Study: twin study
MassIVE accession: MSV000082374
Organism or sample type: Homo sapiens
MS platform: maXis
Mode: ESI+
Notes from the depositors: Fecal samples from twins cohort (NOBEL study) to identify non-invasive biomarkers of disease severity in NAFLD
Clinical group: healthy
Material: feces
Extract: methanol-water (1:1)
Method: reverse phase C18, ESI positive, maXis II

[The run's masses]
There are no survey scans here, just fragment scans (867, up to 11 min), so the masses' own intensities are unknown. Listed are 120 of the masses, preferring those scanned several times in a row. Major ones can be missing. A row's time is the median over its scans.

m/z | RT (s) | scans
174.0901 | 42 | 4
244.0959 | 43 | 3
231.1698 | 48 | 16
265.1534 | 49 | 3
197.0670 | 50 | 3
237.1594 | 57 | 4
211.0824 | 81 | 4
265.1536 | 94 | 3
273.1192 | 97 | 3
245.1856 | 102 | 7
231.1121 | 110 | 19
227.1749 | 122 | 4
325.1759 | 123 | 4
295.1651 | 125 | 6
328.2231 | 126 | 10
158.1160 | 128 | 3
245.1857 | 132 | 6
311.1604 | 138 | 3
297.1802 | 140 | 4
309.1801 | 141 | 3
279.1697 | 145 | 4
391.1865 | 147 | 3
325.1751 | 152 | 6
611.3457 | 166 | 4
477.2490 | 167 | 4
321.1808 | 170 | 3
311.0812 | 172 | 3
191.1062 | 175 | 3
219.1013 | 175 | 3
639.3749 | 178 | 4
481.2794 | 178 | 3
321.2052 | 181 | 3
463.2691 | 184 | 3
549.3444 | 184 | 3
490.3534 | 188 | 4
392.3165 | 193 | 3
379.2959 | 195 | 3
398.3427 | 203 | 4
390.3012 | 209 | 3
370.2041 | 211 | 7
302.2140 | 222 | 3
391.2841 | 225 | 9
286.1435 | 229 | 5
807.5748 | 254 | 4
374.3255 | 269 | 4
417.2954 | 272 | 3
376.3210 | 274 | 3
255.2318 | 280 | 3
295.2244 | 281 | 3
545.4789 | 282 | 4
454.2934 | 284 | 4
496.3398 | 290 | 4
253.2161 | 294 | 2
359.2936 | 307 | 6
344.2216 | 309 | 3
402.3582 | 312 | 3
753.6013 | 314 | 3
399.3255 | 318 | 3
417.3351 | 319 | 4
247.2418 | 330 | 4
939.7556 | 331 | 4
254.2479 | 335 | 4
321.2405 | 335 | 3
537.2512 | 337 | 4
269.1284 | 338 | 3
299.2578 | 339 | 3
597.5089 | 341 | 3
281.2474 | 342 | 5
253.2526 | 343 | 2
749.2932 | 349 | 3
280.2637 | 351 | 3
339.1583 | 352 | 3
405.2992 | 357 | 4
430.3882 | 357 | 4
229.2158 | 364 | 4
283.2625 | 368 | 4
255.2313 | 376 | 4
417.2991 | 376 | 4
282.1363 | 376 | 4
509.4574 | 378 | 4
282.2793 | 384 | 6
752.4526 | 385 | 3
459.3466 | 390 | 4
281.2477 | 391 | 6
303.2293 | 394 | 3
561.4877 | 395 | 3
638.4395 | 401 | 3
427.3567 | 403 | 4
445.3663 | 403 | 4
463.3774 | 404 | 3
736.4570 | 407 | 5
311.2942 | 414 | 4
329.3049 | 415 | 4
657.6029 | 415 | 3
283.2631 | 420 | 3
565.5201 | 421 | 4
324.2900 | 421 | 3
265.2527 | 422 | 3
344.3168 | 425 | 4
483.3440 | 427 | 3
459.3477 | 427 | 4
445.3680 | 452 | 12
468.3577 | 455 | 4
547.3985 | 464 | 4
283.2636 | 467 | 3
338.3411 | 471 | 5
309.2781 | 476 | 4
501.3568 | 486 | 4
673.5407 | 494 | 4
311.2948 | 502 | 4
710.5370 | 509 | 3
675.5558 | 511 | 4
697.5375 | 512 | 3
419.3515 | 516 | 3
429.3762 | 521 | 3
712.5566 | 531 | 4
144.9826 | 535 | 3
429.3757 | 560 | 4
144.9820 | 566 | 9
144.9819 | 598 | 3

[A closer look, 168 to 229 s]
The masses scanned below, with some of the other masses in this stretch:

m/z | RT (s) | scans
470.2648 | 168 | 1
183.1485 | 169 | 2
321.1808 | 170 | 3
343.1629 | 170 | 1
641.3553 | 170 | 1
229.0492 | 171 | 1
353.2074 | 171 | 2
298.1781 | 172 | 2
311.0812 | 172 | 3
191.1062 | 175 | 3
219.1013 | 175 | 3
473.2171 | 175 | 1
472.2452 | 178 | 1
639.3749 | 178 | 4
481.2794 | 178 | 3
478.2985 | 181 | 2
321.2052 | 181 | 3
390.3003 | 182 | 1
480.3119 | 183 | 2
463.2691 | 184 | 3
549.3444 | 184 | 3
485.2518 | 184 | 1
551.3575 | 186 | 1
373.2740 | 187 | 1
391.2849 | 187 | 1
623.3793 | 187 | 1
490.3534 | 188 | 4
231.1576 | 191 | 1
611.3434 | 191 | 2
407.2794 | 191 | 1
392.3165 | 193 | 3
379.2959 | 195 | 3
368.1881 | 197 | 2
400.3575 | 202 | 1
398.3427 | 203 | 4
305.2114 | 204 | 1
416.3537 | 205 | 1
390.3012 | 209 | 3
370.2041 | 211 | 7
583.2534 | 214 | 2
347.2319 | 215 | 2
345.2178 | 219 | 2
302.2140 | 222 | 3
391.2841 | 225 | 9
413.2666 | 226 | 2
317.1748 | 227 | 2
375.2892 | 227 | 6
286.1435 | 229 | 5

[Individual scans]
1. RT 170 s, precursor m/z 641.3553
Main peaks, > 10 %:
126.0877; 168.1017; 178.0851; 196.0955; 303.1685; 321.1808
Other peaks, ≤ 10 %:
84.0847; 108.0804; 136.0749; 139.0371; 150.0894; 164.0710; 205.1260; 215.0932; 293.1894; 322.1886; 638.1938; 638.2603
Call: Tentative composition C34H49N4O8+. Another ion of the same compound would help confirm this.

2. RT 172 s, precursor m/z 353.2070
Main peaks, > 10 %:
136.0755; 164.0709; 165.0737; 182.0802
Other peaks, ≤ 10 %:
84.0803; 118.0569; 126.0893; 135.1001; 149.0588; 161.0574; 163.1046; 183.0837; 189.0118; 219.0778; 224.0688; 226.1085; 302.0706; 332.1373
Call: Assigned ions: 182.0802 C9H12NO3+, 164.0709 C9H10NO2+. Tentative composition C18H29N2O5+.

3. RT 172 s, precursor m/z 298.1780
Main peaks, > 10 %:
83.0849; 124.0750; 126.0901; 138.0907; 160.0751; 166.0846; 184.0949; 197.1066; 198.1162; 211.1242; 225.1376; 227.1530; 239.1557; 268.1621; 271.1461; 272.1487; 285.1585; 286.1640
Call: Tentative composition C19H24NO2+. This scan alone may not settle the call. Some main peaks are unassigned, so the spectrum may be mixed.

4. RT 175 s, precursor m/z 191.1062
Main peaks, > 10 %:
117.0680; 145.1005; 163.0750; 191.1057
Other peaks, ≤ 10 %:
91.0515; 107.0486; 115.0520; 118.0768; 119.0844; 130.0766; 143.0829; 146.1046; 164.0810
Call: Precursor loses C2H4 to 163.0750, CH2O2 to 145.1005. Assigned product ions: 163.0750 C10H11O2+, 145.1005 C11H13+. C12H15O2+; most likely C12H14O2 as [M+H]+. No structure assigned.

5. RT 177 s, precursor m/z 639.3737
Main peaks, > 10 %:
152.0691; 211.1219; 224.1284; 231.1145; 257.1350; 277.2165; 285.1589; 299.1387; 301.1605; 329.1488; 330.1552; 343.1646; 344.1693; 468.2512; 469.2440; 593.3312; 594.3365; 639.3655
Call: Precursor loses C2H6O to 593.3312. C35H51N4O7+; most likely C35H50N4O7 as [M+H]+. No structure assigned. Likely class: Tetrapyrroles and derivatives. This scan alone may not settle the call.

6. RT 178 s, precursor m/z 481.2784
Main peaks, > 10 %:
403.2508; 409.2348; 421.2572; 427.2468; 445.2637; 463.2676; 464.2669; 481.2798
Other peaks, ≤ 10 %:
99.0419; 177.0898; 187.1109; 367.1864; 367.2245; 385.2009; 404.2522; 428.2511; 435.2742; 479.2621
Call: Precursor loses H2O to 463.2676, 3 H2O to 427.2468, C2H4O2 to 421.2572. Peaks explained: 463.2676 C26H39O7+, 435.2742 C25H39O6+, 427.2468 C26H35O5+, 421.2572 C24H37O6+, 409.2348 C26H33O4+, 385.2009 C23H29O5+. C26H41O8+; most likely C26H40O8 as [M+H]+. No structure assigned.

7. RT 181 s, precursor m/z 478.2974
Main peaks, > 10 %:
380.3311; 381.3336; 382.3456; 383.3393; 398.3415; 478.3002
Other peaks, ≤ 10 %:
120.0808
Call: Precursor loses SO3 to 398.3415. Assigned product ions: 398.3415 C27H44NO+, 380.3311 C27H42N+. Tentative composition C27H44NO4S+.

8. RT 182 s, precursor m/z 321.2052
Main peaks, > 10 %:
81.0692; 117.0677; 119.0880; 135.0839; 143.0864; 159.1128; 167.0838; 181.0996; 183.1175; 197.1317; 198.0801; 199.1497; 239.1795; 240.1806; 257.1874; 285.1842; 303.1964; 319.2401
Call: Precursor loses 2 H2O to 285.1842, CH2O2 + H2O to 257.1874. Fragment formulas: 285.1842 C19H25O2+, 257.1874 C18H25O+, 239.1795 C18H23+, 81.0692 C6H9+. C19H29O4+; most likely C19H28O4 as [M+H]+. No structure assigned.

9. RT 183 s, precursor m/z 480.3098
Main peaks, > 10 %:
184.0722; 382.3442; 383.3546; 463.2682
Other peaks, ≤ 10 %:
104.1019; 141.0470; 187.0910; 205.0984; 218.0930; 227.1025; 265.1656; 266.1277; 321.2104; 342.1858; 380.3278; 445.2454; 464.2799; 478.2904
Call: Tentative composition C23H47NO7P+. This scan alone may not settle the call. Some main peaks are unassigned, so the spectrum may be mixed.

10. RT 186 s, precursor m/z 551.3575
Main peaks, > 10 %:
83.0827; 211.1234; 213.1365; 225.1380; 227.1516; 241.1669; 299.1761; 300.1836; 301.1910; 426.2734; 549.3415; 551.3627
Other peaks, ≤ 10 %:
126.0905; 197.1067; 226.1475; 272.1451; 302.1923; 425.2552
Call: Formula: undetermined. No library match.

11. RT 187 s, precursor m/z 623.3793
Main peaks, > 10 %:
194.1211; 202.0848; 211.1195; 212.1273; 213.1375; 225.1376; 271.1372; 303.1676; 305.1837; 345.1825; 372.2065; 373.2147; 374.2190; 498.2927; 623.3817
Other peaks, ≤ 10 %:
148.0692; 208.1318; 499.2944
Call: Formula: undetermined. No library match.

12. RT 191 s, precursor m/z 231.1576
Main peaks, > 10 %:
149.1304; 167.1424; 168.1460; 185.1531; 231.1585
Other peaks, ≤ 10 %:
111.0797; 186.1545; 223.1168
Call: C12H23O4+; most likely C12H22O4 as [M+H]+. No structure assigned. This scan alone may not settle the call.

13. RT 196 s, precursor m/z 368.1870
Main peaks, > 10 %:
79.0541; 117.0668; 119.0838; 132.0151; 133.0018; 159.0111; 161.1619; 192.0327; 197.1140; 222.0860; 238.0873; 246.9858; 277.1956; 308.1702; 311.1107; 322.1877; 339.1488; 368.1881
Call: Tentative composition C19H30NO4S+. This scan alone may not settle the call.

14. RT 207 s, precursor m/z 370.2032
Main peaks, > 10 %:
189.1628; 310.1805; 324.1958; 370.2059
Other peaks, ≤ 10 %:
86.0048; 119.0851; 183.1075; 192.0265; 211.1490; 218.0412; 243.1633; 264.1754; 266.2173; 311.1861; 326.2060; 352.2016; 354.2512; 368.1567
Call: Precursor loses CH2O2 to 324.1958, C2H4O2 to 310.1805. Tentative composition C19H32NO4S+. This scan alone may not settle the call.

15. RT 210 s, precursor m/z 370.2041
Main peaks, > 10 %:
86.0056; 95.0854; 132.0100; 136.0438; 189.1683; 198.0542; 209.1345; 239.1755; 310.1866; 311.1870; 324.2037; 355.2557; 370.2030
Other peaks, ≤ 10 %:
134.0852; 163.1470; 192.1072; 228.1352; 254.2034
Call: Tentative composition C19H32NO4S+.

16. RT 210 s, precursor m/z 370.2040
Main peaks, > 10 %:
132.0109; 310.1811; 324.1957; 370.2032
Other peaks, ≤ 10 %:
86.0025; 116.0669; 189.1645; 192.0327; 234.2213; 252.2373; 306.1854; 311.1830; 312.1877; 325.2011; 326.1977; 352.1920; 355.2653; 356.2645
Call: Precursor loses H2O to 352.1920, C2H4O2 to 310.1811. Tentative composition C19H32NO4S+. This scan alone may not settle the call.

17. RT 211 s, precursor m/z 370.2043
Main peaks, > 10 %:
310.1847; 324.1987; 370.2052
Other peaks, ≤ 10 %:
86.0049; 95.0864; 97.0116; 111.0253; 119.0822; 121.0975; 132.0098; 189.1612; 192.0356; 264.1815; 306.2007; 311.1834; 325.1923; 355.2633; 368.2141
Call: Precursor loses CH2O2 to 324.1987. Tentative composition C19H32NO4S+. This scan alone may not settle the call.

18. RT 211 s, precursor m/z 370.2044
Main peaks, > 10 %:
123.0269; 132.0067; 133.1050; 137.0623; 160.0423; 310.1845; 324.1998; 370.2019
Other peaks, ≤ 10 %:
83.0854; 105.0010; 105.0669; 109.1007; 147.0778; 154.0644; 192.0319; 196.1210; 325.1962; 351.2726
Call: Precursor loses CH2O2 to 324.1998. Assigned ions: 324.1998 C18H30NO2S+, 137.0623 C5H13O2S+. Tentative composition C19H32NO4S+.

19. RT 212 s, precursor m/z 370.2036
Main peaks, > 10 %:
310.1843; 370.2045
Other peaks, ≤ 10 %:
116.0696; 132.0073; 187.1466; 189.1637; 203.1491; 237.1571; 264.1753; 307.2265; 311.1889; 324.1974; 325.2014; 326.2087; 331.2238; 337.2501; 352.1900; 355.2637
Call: Precursor loses CH2O2 to 324.1974. Fragment formulas: 324.1974 C18H30NO2S+, 310.1843 C17H28NO2S+, 264.1753 C19H22N+, 189.1637 C14H21+. Tentative composition C19H32NO4S+.

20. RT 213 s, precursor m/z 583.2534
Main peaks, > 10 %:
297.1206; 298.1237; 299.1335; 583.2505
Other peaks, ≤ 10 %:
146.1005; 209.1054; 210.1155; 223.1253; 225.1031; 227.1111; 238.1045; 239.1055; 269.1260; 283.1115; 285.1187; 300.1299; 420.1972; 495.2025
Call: Fragments: 299.1335 C12H19N4O5+, 297.1206 C17H17N2O3+, 269.1260 C16H17N2O2+. Tentative composition C33H35N4O6+.

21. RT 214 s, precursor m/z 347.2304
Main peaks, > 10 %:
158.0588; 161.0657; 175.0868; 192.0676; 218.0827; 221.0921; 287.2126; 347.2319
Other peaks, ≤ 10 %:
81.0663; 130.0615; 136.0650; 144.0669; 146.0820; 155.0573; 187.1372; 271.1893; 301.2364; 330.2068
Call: Tentative composition C20H31N2O3+. This scan alone may not settle the call.

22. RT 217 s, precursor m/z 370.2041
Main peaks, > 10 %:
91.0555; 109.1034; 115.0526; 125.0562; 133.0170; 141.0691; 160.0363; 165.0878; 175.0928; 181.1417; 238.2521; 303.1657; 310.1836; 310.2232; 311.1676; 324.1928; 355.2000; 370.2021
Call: Precursor loses C2H4O2 to 310.1836. Tentative composition C19H32NO4S+. This scan alone may not settle the call.

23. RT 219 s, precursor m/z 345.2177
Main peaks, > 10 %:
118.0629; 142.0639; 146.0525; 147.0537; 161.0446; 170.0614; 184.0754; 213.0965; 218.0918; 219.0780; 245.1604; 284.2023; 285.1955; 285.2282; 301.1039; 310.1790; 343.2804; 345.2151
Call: Precursor loses H2O + NH3 to 310.1790, C2H4O2 to 285.1955. Low-mass fragments fit 142.0639 C10H8N+. Formula: undetermined. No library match.

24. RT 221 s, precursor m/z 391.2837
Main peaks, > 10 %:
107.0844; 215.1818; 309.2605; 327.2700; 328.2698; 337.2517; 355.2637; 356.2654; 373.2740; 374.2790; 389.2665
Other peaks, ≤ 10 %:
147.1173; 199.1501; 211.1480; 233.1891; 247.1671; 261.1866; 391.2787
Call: Precursor loses 3 H2O to 337.2517. Peaks explained: 373.2740 C24H37O3+, 355.2637 C24H35O2+. Tentatively 12-Ketolithocholic acid, CC(CCC(=O)O)C1CCC2C3CCC4CC(O)CCC4(C)C3CC(=O)C12C (C24H38O4, [M+H]+).

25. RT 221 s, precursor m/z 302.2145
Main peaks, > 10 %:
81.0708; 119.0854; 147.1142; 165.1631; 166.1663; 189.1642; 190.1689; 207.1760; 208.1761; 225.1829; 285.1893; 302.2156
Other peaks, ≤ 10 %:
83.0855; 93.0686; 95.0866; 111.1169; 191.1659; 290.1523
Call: Low-mass fragments fit 165.1631 C12H21+, 111.1169 C8H15+, 83.0855 C6H11+. Formula: undetermined. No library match.

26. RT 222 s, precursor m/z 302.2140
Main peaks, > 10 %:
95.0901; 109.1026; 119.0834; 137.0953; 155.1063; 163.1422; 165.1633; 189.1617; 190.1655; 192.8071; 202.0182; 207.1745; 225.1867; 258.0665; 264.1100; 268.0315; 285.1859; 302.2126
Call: Precursor loses NH3 to 285.1859. Ion formula C16H32NO2S+; adduct and structure open. This scan alone may not settle the call. Some main peaks are unassigned, so the spectrum may be mixed.

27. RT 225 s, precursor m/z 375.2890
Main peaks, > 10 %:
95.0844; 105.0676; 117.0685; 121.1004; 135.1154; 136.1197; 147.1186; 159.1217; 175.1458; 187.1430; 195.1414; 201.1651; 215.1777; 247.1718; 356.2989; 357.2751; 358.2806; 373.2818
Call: Assigned ions: 215.1777 C16H23+, 135.1154 C10H15+, 121.1004 C9H13+, 117.0685 C9H9+, 95.0844 C7H11+. Ion formula C24H39O3+; adduct and structure open. Some main peaks are unassigned, so the spectrum may be mixed.

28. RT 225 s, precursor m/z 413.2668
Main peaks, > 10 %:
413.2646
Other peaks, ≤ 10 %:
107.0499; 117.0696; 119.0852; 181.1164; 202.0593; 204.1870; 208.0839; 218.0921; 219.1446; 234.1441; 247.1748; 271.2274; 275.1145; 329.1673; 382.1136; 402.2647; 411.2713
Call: Appears at about the same time as scan 24, and together they fit one molecule, C24H38O4, as [M+H]+ there and [M+Na]+ here. The ion is then C24H38NaO4+.

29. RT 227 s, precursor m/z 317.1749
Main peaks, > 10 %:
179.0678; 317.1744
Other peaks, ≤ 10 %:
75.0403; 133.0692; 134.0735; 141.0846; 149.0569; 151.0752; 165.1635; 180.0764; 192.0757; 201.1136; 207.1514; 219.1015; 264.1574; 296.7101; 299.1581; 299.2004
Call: Ion formula C19H25O4+; adduct and structure open. This scan alone may not settle the call.

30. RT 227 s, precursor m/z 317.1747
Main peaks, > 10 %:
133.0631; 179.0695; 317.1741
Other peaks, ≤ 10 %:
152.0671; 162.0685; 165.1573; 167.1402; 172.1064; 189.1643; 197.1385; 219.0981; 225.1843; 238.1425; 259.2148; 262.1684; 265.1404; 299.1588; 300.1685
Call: Fragments: 189.1643 C14H21+, 179.0695 C10H11O3+. C19H25O4+; most likely C19H24O4 as [M+H]+. No structure assigned.

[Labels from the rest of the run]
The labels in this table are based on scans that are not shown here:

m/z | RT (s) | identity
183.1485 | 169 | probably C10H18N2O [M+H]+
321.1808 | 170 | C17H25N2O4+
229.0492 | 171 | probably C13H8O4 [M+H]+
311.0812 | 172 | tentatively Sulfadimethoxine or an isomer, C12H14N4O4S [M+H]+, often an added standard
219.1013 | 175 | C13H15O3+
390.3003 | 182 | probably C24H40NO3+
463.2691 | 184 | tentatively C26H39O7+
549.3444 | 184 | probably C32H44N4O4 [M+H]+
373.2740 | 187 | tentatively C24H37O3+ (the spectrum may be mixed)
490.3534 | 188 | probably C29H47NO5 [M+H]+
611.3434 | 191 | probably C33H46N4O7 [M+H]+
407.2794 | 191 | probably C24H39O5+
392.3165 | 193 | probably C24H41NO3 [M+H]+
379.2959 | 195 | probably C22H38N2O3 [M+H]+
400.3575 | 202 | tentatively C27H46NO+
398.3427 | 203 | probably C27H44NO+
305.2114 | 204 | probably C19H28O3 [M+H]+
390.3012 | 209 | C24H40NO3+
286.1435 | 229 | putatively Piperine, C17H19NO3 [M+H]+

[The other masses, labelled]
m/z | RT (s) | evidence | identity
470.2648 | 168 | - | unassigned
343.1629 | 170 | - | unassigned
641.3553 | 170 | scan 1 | tentatively C34H49N4O8+
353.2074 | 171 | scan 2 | tentatively C18H29N2O5+
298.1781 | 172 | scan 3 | tentatively C19H24NO2+ (the spectrum may be mixed)
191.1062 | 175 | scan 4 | probably C12H14O2 [M+H]+
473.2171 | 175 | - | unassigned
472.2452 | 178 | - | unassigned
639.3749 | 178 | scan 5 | probably C35H50N4O7 [M+H]+
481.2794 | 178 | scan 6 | probably C26H40O8 [M+H]+
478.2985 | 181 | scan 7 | tentatively C27H44NO4S+
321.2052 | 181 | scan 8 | probably C19H28O4 [M+H]+
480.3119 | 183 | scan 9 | tentatively C23H47NO7P+ (the spectrum may be mixed)
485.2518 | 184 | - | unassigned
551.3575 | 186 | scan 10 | unassigned
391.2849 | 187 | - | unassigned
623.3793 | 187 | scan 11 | unassigned
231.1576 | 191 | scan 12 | probably C12H22O4 [M+H]+
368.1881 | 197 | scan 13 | tentatively C19H30NO4S+
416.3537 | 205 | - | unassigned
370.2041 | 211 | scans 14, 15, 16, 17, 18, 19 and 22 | tentatively C19H32NO4S+
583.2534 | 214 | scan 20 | tentatively C33H35N4O6+
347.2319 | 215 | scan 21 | tentatively C20H31N2O3+
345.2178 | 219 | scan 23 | unassigned
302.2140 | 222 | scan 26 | probably C16H32NO2S+ (the spectrum may be mixed)
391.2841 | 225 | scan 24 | tentatively 12-Ketolithocholic acid, C24H38O4 [M+H]+
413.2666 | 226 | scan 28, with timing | probably [M+Na]+ of the molecule that gives 391.2841 (tentatively 12-Ketolithocholic acid)
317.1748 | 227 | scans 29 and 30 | probably C19H24O4 [M+H]+
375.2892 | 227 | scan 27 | probably C24H39O3+ (the spectrum may be mixed)

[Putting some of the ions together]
- At 225 s, 2 masses probably come from one molecule, tentatively 12-Ketolithocholic acid (C24H38O4): 391.2841 [M+H]+ and 413.2666 [M+Na]+.